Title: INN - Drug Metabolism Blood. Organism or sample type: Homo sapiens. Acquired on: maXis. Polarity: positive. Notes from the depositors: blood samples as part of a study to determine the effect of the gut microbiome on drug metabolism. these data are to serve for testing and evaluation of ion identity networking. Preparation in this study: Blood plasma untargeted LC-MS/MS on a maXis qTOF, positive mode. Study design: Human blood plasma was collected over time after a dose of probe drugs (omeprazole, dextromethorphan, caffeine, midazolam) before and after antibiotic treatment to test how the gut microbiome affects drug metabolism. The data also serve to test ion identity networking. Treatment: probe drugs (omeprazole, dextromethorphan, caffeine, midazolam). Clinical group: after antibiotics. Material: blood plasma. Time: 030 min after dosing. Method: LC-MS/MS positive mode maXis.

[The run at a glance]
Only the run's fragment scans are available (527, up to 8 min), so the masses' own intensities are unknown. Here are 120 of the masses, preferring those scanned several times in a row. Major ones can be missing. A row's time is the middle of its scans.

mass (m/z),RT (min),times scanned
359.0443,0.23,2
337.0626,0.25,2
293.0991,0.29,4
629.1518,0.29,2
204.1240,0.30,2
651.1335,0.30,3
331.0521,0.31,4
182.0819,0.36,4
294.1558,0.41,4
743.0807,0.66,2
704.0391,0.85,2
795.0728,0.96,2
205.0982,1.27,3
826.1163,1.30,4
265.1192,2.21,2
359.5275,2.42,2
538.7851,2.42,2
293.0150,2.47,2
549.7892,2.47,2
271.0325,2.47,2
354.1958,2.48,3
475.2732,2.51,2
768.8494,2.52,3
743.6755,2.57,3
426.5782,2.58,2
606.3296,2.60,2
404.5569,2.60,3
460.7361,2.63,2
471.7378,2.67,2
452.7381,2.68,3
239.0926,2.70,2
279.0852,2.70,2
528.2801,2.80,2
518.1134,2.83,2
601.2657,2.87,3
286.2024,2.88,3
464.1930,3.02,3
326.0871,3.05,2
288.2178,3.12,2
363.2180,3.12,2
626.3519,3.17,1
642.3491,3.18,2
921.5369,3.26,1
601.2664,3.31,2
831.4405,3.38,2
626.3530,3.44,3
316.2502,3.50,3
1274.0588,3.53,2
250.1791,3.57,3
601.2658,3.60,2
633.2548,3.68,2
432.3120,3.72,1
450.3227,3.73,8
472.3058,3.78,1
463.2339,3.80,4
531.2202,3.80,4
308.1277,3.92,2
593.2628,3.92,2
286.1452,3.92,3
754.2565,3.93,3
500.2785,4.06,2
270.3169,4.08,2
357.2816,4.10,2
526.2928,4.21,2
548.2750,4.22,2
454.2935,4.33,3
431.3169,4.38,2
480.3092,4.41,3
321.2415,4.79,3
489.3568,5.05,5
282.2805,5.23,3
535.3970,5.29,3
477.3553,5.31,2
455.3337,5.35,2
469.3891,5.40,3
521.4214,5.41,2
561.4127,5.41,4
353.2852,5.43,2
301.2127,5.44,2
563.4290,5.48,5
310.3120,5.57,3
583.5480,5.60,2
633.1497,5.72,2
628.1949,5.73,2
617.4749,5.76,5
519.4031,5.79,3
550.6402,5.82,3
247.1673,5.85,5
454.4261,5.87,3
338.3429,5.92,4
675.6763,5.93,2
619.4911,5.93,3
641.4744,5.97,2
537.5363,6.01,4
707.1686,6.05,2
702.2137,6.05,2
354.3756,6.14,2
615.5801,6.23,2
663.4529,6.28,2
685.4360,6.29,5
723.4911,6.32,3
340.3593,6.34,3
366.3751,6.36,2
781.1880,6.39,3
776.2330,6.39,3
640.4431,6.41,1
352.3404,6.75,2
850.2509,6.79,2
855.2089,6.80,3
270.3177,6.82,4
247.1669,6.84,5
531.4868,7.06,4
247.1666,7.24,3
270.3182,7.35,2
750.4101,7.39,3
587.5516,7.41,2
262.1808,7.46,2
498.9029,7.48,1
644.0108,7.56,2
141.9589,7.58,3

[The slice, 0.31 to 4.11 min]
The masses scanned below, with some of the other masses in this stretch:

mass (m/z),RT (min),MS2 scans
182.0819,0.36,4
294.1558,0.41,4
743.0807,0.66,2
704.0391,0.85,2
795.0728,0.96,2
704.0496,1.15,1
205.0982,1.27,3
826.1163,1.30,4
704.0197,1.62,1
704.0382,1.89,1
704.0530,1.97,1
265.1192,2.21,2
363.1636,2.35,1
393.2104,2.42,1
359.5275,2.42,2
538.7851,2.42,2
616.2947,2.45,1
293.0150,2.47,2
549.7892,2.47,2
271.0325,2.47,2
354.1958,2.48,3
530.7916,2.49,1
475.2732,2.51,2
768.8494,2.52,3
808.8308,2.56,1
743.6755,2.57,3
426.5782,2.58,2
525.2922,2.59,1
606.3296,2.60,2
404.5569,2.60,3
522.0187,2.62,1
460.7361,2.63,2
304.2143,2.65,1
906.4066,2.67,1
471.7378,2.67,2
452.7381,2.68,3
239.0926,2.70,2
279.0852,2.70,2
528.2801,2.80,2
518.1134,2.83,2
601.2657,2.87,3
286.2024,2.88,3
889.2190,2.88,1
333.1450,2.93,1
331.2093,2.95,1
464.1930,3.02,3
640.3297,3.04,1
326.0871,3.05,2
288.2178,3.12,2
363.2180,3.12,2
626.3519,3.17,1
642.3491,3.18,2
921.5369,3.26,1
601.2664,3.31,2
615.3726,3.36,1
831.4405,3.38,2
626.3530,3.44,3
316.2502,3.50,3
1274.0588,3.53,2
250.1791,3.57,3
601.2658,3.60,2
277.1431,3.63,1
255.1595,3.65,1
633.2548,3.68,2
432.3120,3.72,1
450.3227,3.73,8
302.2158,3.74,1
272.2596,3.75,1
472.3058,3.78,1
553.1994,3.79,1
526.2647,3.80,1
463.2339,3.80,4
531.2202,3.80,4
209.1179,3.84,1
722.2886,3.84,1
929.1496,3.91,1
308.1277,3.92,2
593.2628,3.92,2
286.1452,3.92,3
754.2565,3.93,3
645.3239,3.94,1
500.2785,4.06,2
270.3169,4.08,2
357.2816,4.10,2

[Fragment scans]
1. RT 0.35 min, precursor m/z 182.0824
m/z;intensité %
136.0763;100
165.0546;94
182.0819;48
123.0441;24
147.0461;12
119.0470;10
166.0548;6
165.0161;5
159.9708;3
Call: Level 2: Tyrosine | C9H11NO3 | [M+H]+ | NC(Cc1ccc(O)cc1)C(=O)O. (Organic acids and derivatives / Carboxylic acids and derivatives).
Annotated peaks: 123.0441: C7H7O2+; 136.0763: C8H10NO+; 165.0546: C9H9O3+; 182.0819: precursor

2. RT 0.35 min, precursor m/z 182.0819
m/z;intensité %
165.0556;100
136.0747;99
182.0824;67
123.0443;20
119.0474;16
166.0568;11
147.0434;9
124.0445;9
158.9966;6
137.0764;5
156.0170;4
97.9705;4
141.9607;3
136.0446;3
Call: Neutral formula C9H11NO3 ([M+H]+); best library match Tyrosine, SMILES NC(Cc1ccc(O)cc1)C(=O)O. Belongs to Organic acids and derivatives > Carboxylic acids and derivatives.
Annotated peaks: 119.0474: C8H7O+; 123.0443: C7H7O2+; 136.0747: C8H10NO+; 147.0434: C9H7O2+; 165.0556: C9H9O3+; 182.0824: precursor

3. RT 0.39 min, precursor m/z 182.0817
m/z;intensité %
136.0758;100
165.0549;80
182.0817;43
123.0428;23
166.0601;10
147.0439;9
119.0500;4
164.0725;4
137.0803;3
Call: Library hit: Tyrosine; C9H11NO3; [M+H]+; NC(Cc1ccc(O)cc1)C(=O)O. Class: Organic acids and derivatives / Carboxylic acids and derivatives.
Annotated peaks: 119.0500: C8H7O+; 123.0428: C7H7O2+; 136.0758: C8H10NO+; 147.0439: C9H7O2+; 165.0549: C9H9O3+; 182.0817: precursor

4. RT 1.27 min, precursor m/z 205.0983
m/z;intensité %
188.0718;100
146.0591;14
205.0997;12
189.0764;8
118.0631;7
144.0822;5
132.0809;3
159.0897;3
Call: Putatively Tryptophan (C11H12N2O2, [M+H]+): NC(Cc1c[nH]c2ccccc12)C(=O)O Alternative with the same formula: O=C(O)CNCc1c[nH]c2ccccc12. (Organoheterocyclic compounds / Indoles and derivatives).
Annotated peaks: 132.0809: C9H10N+; 144.0822: C10H10N+; 146.0591: C9H8NO+; 188.0718: C11H10NO2+

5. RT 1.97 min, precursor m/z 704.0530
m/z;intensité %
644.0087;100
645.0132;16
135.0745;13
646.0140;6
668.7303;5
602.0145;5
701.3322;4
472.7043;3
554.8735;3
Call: C18H21F3N3O23+ fits the precursor's mass; [M+H]+ of C18H20F3N3O23. Structure not assigned.
Annotated peaks: 135.0745: C5H9F2N2+; 644.0087: C15H16F2N3O23+

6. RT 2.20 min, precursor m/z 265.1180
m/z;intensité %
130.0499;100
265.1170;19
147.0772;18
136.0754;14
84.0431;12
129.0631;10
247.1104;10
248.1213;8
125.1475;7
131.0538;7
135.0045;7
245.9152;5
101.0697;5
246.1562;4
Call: Phenylacetylglutamine, C13H16N2O4, [M+H]+, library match (level 2). SMILES NC(=O)CCC(NC(=O)Cc1ccccc1)C(=O)O. Class: Carboxylic acids and derivatives.
Annotated peaks: 84.0431: C4H6NO+; 101.0697: C4H9N2O+; 130.0499: C5H8NO3+; 136.0754: C8H10NO+; 147.0772: C5H11N2O3+; 247.1104: C13H15N2O3+; 265.1170: precursor

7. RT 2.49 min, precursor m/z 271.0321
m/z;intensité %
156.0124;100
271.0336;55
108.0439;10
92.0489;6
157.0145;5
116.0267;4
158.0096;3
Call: [M+H]+, C9H10N4O2S2, Cc1nnc(NS(=O)(=O)c2ccc(N)cc2)s1, sulfamethizole [level 2]. (Benzene and substituted derivatives).
Annotated peaks: 92.0489: C6H6N+; 108.0439: C6H6NO+; 116.0267: C3H6N3S+; 156.0124: C6H6NO2S+; 158.0096: C6H8NS2+; 271.0336: precursor

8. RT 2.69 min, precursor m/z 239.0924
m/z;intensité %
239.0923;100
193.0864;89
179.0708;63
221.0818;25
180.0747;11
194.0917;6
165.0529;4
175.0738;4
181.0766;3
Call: Likely formula C12H14O5 ([M+H]+, ion C12H15O5+).
Annotated peaks: 165.0529: C9H9O3+; 175.0738: C11H11O2+; 179.0708: C10H11O3+; 193.0864: C11H13O3+; 221.0818: C12H13O4+; 239.0923: precursor
Structure candidates for C12H14O5 [M+H]+, most likely first: 0.35 3-carboxy-4-methyl-5-propylene-2-furanpropanoic acid, CC=Cc1oc(CCC(=O)O)c(C(=O)O)c1C; 0.14 3,4-dimethyl-5-carboxyethyl-2-furanacrylic acid, Cc1c(C=CC(=O)O)oc(CCC(=O)O)c1C; 0.04 CC1=CC(=O)C(CC(=O)O)(CC(=O)O)C(C)=C1; 0.03 CC1=CC=C(C)C(CC(=O)O)(CC(=O)O)C1=O; 0.44 something else

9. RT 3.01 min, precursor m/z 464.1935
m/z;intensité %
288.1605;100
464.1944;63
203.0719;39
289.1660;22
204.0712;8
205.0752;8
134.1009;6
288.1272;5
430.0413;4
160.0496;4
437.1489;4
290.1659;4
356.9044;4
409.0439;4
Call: Likely formula C23H29NO9 ([M+H]+, ion C23H30NO9+). Class: Organooxygen compounds.
Annotated peaks: 203.0719: C12H11O3+; 288.1272: C9H22NO9+; 288.1605: C17H22NO3+; 464.1944: precursor
Structure candidates for C23H29NO9 [M+H]+, most likely first: 0.20 COc1cc(C=CC=CC(=O)N2CCCCC2)ccc1OC1OC(C(=O)O)C(O)C(O)C1O (in silico); 0.80 something else

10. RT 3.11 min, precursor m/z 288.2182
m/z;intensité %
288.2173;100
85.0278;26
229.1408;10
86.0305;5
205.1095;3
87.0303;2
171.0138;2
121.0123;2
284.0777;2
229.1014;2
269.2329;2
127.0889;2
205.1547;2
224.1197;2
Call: Composition C15H30NO4+; not identified further. Class: Fatty Acyls.
Annotated peaks: 85.0278: C4H5O2+; 229.1408: C12H21O4+; 288.2173: precursor

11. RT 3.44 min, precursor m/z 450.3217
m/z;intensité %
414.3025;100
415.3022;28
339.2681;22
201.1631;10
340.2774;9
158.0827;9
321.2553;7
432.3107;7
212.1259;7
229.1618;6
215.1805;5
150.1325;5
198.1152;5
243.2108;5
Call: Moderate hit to Glycoursodeoxycholic acid, CC(CCC(=O)NCC(=O)O)C1CCC2C3C(O)CC4CC(O)CCC4(C)C3CCC12C; C26H43NO5 as [M+H]+. The formula is firmer than the structure. Ambiguous: Glycohyodeoxycholic acid (CC(CCC(=O)NCC(=O)O)C1CCC2C3CC(O)C4CC(O)CCC4(C)C3CCC12C) fits too. Class: Lipids and lipid-like molecules > Steroids and steroid derivatives.
Annotated peaks: 158.0827: C7H12NO3+; 201.1631: C15H21+; 212.1259: C11H18NO3+; 215.1805: C16H23+; 321.2553: C24H33+; 339.2681: C24H35O+; 414.3025: C26H40NO3+; 432.3107: C26H42NO4+

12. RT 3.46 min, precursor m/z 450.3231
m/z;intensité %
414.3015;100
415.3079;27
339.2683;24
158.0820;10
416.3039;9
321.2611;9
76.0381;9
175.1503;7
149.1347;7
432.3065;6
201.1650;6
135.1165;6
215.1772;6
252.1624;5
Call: [M+H]+ of C26H43NO5. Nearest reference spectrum Glycoursodeoxycholic acid, CC(CCC(=O)NCC(=O)O)C1CCC2C3C(O)CC4CC(O)CCC4(C)C3CCC12C; the fit is partial, so an isomer is as likely. Alternative with the same formula: glycodeoxycholic acid (CC(CCC(=O)NCC(=O)O)C1CCC2C3CCC4CC(O)CCC4(C)C3CC(O)C12C). (Lipids and lipid-like molecules > Steroids and steroid derivatives).
Annotated peaks: 76.0381: C2H6NO2+; 158.0820: C7H12NO3+; 201.1650: C15H21+; 215.1772: C16H23+; 252.1624: C14H22NO3+; 339.2683: C24H35O+; 414.3015: C26H40NO3+; 432.3065: C26H42NO4+

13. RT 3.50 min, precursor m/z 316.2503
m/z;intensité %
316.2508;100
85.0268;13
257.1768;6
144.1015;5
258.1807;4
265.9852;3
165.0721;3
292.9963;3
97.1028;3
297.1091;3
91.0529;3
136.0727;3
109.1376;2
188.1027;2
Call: Ion formula probably C17H34NO4+. Class: Fatty Acyls.
Annotated peaks: 85.0268: C4H5O2+; 91.0529: C7H7+; 97.1028: C7H13+; 144.1015: C7H14NO2+; 257.1768: C14H25O4+; 316.2508: precursor

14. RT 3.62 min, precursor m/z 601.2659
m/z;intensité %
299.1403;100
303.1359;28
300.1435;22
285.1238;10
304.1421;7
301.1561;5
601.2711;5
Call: Composition C33H37N4O7+; not identified further. Class: Tetrapyrroles and derivatives.
Annotated peaks: 285.1238: C16H17N2O3+; 601.2711: precursor

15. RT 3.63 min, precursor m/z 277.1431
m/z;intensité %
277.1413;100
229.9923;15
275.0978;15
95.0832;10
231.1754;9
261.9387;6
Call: Ion formula probably C14H22NaO4+. Another ion of the same compound would help confirm this.

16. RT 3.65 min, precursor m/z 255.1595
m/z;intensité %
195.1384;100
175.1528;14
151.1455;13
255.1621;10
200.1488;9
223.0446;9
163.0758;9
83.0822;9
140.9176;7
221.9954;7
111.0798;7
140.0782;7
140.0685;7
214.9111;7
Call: Likely formula C14H22O4 ([M+H]+, ion C14H23O4+). A better scan would help confirm this.
Annotated peaks: 111.0798: C7H11O+; 195.1384: C12H19O2+; 255.1621: precursor

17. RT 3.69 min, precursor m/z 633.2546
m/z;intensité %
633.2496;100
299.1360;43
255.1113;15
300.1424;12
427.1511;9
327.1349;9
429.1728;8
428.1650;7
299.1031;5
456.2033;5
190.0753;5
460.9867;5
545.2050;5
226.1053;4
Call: Ion formula probably C33H37N4O9+. This spectrum alone may not be enough to confirm it.
Annotated peaks: 299.1031: C16H15N2O4+; 545.2050: C29H29N4O7+; 633.2496: precursor

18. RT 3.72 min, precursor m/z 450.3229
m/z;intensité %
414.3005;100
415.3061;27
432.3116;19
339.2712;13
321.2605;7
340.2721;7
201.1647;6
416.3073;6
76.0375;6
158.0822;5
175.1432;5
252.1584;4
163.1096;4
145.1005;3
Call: C26H43NO5, [M+H]+: Glycoursodeoxycholic acid or an isomer (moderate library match). CC(CCC(=O)NCC(=O)O)C1CCC2C3C(O)CC4CC(O)CCC4(C)C3CCC12C Could also be Glycohyodeoxycholic acid (CC(CCC(=O)NCC(=O)O)C1CCC2C3CC(O)C4CC(O)CCC4(C)C3CCC12C). Class: Lipids and lipid-like molecules > Steroids and steroid derivatives.
Annotated peaks: 76.0375: C2H6NO2+; 158.0822: C7H12NO3+; 201.1647: C15H21+; 339.2712: C24H35O+; 414.3005: C26H40NO3+; 432.3116: C26H42NO4+

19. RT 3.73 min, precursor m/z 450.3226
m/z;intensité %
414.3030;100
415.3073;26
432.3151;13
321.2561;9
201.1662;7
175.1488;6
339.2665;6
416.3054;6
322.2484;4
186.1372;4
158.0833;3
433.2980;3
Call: C26H43NO5, [M+H]+: Glycoursodeoxycholic acid or an isomer (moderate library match). CC(CCC(=O)NCC(=O)O)C1CCC2C3C(O)CC4CC(O)CCC4(C)C3CCC12C The spectrum does not separate it from glycodeoxycholic acid (CC(CCC(=O)NCC(=O)O)C1CCC2C3CCC4CC(O)CCC4(C)C3CC(O)C12C). Class: Lipids and lipid-like molecules / Steroids and steroid derivatives.
Annotated peaks: 175.1488: C13H19+; 201.1662: C15H21+; 321.2561: C24H33+; 339.2665: C24H35O+; 414.3030: C26H40NO3+; 432.3151: C26H42NO4+

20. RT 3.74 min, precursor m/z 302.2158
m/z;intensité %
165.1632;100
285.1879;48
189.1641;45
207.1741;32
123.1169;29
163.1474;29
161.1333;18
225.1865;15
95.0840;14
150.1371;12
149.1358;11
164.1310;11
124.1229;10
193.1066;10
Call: Composition C16H32NO2S+; not identified further. A better scan would help confirm this.
Annotated peaks: 95.0840: C7H11+; 123.1169: C9H15+; 161.1333: C12H17+; 163.1474: C12H19+; 165.1632: C12H21+; 189.1641: C14H21+; 207.1741: C14H23O+; 225.1865: C14H25O2+; 285.1879: C16H29O2S+

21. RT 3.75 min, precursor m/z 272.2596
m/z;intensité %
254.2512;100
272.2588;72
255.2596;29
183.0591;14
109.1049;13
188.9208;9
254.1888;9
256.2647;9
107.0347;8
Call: Ion formula probably C16H34NO2+.

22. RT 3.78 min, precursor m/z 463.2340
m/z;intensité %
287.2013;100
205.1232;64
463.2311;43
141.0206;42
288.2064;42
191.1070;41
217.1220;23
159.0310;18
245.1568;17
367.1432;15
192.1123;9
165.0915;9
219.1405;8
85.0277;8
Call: Composition C25H35O8+; not identified further.
Annotated peaks: 85.0277: C4H5O2+; 165.0915: C10H13O2+; 191.1070: C12H15O2+; 205.1232: C13H17O2+; 217.1220: C14H17O2+; 219.1405: C14H19O2+; 287.2013: C19H27O2+; 367.1432: C18H23O8+; 463.2311: precursor

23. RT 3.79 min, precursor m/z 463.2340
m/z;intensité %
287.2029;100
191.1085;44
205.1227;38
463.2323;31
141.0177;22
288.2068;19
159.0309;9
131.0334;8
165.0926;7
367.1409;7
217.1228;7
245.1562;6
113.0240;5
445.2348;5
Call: Composition C25H35O8+; not identified further.
Annotated peaks: 113.0240: C5H5O3+; 131.0334: C5H7O4+; 141.0177: C6H5O4+; 165.0926: C10H13O2+; 191.1085: C12H15O2+; 205.1227: C13H17O2+; 217.1228: C14H17O2+; 245.1562: C16H21O2+; 287.2029: C19H27O2+; 367.1409: C18H23O8+; 463.2323: precursor

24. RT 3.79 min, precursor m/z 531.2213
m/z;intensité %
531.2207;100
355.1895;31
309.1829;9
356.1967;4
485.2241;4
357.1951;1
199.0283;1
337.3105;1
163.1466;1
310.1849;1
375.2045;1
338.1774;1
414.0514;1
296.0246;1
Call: Likely formula C26H36O10 ([M+Na]+, ion C26H36NaO10+).

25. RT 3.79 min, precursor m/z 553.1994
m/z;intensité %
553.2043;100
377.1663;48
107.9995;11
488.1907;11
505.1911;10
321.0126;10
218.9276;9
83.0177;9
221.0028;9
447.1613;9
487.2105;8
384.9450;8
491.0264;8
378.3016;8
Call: Elutes with scan 24, and together they fit one molecule, C26H36O10, as [M+Na]+ there and [M+2Na-H]+ here. From this scan alone: Precursor loses CH4S to 505.1911, C6H8O6 to 377.1663. No formula scored well. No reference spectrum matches.

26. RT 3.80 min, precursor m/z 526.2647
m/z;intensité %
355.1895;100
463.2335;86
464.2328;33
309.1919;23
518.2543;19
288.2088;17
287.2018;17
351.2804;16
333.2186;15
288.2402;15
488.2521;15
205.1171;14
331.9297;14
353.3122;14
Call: Comes out with scan 24, and the two masses fit one molecule, C26H36O10, as [M+Na]+ there and [M+NH4]+ here. So this ion is probably C26H40NO10+.
Annotated peaks: 287.2018: C19H27O2+; 309.1919: C14H29O7+; 333.2186: C24H29O+; 463.2335: C25H35O8+; 464.2328: C24H34NO8+; 488.2521: C23H38NO10+

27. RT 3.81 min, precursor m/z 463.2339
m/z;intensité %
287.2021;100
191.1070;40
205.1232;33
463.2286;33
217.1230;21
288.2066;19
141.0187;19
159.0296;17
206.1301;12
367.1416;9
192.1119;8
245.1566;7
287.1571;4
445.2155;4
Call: Composition C25H35O8+; not identified further.
Annotated peaks: 141.0187: C6H5O4+; 159.0296: C6H7O5+; 191.1070: C12H15O2+; 205.1232: C13H17O2+; 217.1230: C14H17O2+; 245.1566: C16H21O2+; 287.2021: C19H27O2+; 367.1416: C18H23O8+; 463.2286: precursor

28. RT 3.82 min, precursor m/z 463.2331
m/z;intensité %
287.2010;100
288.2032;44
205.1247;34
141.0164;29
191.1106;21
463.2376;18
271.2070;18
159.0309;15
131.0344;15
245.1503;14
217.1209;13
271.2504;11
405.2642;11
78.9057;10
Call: Ion formula probably C25H35O8+. A better scan would help confirm this.
Annotated peaks: 131.0344: C5H7O4+; 141.0164: C6H5O4+; 205.1247: C13H17O2+; 217.1209: C14H17O2+; 271.2070: C19H27O+; 287.2010: C19H27O2+; 463.2376: precursor

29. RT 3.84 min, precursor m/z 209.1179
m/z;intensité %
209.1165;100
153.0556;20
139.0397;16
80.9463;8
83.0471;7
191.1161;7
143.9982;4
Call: Likely formula C12H16O3 ([M+H]+, ion C12H17O3+).
Annotated peaks: 139.0397: C7H7O3+; 153.0556: C8H9O3+; 209.1165: precursor
Structure candidates for C12H16O3 [M+H]+, most likely first: 0.31 Primin, CCCCCC1=CC(=O)C=C(OC)C1=O; 0.03 5-[(E)-hex-1-enyl]benzene-1,2,4-triol, CCCCC=Cc1cc(O)c(O)cc1O; 0.66 something else

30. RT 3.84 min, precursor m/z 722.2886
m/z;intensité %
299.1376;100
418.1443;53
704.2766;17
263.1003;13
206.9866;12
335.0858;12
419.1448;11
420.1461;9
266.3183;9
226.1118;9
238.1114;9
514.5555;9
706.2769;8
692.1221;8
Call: Level 4: C35H42F3N3O10 | [M+H]+.
Annotated peaks: 704.2766: C35H41F3N3O9+

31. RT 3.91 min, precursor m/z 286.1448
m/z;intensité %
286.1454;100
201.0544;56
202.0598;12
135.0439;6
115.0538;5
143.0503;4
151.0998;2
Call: Tentative: Piperine (C17H19NO3, [M+H]+), C(C=Cc1ccc2c(c1)OCO2)=CC(=O)N1CCCCC1, or a close isomer. Belongs to Alkaloids and derivatives.
Annotated peaks: 115.0538: C9H7+; 135.0439: C8H7O2+; 143.0503: C10H7O+; 201.0544: C12H9O3+; 286.1454: precursor

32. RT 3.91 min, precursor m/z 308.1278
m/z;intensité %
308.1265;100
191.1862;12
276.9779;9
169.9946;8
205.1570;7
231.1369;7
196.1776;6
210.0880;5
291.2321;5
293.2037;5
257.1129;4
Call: Appears at about the same time as scan 31, and the two masses fit one molecule, C17H19NO3, as [M+H]+ there and [M+Na]+ here. The ion is then C17H19NNaO3+.

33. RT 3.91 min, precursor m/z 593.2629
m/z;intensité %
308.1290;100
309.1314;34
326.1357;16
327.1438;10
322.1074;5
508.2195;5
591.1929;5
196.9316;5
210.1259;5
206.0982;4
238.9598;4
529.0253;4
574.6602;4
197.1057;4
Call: Elutes with scan 31, and together they fit one molecule, C17H19NO3, as [M+H]+ there and [2M+Na]+ here. That would make the ion C34H38N2NaO6+.
Annotated peaks: 206.0982: C15H12N+

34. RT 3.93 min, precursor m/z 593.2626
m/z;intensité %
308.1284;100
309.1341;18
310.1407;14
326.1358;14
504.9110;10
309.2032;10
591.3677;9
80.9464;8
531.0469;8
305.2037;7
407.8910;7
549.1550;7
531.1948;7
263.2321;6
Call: Appears at about the same time as scan 31, and together they fit one molecule, C17H19NO3, as [M+H]+ there and [2M+Na]+ here. The ion is then C34H38N2NaO6+.

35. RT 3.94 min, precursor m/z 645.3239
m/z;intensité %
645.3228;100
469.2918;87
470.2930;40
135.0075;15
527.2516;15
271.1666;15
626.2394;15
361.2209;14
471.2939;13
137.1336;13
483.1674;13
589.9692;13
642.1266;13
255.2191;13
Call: Ion formula probably C33H50NaO11+.
Annotated peaks: 137.1336: C10H17+; 469.2918: C27H42NaO5+; 645.3228: precursor

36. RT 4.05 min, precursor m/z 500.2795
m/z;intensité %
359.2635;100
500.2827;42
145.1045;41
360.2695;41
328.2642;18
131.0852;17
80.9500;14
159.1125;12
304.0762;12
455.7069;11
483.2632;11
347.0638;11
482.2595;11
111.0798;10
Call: LPE 20:5, C25H42NO7P, [M+H]+; lysophosphatidylethanolamine by its class-specific fragments. The chain is known only by its carbons and double bonds.
Annotated peaks: 111.0798: C7H11O+; 131.0852: C10H11+; 328.2642: C22H34NO+; 500.2827: precursor

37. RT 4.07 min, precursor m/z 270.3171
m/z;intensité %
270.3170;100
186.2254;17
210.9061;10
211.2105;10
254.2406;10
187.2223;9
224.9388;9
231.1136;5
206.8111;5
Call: Composition C18H40N+; not identified further. A better scan would help confirm this.

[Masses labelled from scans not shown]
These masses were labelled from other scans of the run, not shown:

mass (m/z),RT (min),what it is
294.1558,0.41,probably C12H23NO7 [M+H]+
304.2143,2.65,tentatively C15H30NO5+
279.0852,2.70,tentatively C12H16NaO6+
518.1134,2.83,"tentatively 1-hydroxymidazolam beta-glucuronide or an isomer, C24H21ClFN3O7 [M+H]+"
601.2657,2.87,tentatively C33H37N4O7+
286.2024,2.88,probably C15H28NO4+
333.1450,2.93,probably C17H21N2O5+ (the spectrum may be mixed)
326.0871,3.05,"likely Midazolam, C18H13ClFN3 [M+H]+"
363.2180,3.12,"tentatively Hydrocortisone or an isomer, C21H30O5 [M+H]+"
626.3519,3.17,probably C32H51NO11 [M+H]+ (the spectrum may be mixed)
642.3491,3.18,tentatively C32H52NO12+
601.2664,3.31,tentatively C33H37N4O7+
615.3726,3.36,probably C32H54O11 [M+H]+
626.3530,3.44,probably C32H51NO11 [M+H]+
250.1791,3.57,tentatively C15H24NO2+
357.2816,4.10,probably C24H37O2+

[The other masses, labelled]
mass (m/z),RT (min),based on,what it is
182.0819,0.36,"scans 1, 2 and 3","putatively Tyrosine, C9H11NO3 [M+H]+"
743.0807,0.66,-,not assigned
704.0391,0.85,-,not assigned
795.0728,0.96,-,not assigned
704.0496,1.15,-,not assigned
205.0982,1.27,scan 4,"putatively Tryptophan or an isomer, C11H12N2O2 [M+H]+"
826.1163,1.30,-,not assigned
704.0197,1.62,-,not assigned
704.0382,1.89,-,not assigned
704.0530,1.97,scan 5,probably C18H20F3N3O23 [M+H]+
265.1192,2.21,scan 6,"putatively Phenylacetylglutamine, C13H16N2O4 [M+H]+"
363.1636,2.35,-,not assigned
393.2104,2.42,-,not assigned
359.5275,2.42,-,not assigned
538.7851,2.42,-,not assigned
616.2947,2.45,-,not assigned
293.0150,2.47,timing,"probably [M+Na]+ of the molecule that gives 271.0325 (putatively sulfamethizole), often an added standard"
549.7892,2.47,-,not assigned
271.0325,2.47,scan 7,"putatively sulfamethizole, C9H10N4O2S2 [M+H]+, often an added standard"
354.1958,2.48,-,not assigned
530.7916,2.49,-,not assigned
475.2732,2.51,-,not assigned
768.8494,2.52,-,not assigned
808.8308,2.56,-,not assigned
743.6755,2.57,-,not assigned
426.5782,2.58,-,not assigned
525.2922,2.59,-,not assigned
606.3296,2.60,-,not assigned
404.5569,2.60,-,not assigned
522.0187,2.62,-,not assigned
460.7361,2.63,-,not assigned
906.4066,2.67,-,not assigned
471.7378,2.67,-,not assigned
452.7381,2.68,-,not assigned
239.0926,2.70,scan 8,probably C12H14O5 [M+H]+
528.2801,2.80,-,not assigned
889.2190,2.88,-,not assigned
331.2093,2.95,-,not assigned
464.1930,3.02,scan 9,probably C23H29NO9 [M+H]+
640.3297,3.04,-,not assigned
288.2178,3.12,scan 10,C15H30NO4+
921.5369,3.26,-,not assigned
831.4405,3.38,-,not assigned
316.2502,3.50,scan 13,tentatively C17H34NO4+
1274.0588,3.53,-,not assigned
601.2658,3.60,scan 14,C33H37N4O7+
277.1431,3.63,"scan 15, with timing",probably [M+Na]+ of the molecule that gives 255.1595 (C14H22O4)
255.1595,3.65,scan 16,probably C14H22O4 [M+H]+
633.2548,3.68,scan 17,tentatively C33H37N4O9+
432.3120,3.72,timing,probably [M+H-H2O]+ of the molecule that gives 450.3227 (tentatively Glycoursodeoxycholic acid or an isomer)
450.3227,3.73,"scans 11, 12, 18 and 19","tentatively Glycoursodeoxycholic acid or an isomer, C26H43NO5 [M+H]+"
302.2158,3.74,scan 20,probably C16H32NO2S+
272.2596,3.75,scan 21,tentatively C16H34NO2+
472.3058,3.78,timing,probably [M+Na]+ of the molecule that gives 450.3227 (tentatively Glycoursodeoxycholic acid or an isomer)
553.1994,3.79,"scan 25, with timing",probably [M+2Na-H]+ of the molecule that gives 531.2202 (C26H36O10)
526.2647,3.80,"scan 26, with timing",probably [M+NH4]+ of the molecule that gives 531.2202 (C26H36O10)
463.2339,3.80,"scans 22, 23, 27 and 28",C25H35O8+
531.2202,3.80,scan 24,probably C26H36O10 [M+Na]+
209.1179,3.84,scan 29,probably C12H16O3 [M+H]+
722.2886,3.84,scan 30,probably C35H42F3N3O10 [M+H]+
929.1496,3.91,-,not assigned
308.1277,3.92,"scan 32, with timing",probably [M+Na]+ of the molecule that gives 286.1452 (tentatively Piperine or an isomer)
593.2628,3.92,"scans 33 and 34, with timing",probably [2M+Na]+ of the molecule that gives 286.1452 (tentatively Piperine or an isomer)
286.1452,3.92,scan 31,"tentatively Piperine or an isomer, C17H19NO3 [M+H]+"
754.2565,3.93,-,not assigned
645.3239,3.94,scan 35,tentatively C33H50NaO11+
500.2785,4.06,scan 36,"LPE 20:5, C25H42NO7P [M+H]+"
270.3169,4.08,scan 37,probably C18H40N+

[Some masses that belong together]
- At 2.47 min, 2 masses probably come from one molecule, putatively sulfamethizole (C9H10N4O2S2), often an added standard: 271.0325 [M+H]+ and 293.0150 [M+Na]+.
- At 3.65 min, 2 masses probably come from one molecule, C14H22O4: 255.1595 [M+H]+ and 277.1431 [M+Na]+.
- At 3.73 min, 3 masses probably come from one molecule, tentatively Glycoursodeoxycholic acid or an isomer (C26H43NO5): 450.3227 [M+H]+, 472.3058 [M+Na]+ and 432.3120 [M+H-H2O]+.
- At 3.80 min, 3 masses probably come from one molecule, C26H36O10: 531.2202 [M+Na]+, 526.2647 [M+NH4]+ and 553.1994 [M+2Na-H]+.
- At 3.92 min, 3 masses probably come from one molecule, tentatively Piperine or an isomer (C17H19NO3): 286.1452 [M+H]+, 308.1277 [M+Na]+ and 593.2628 [2M+Na]+.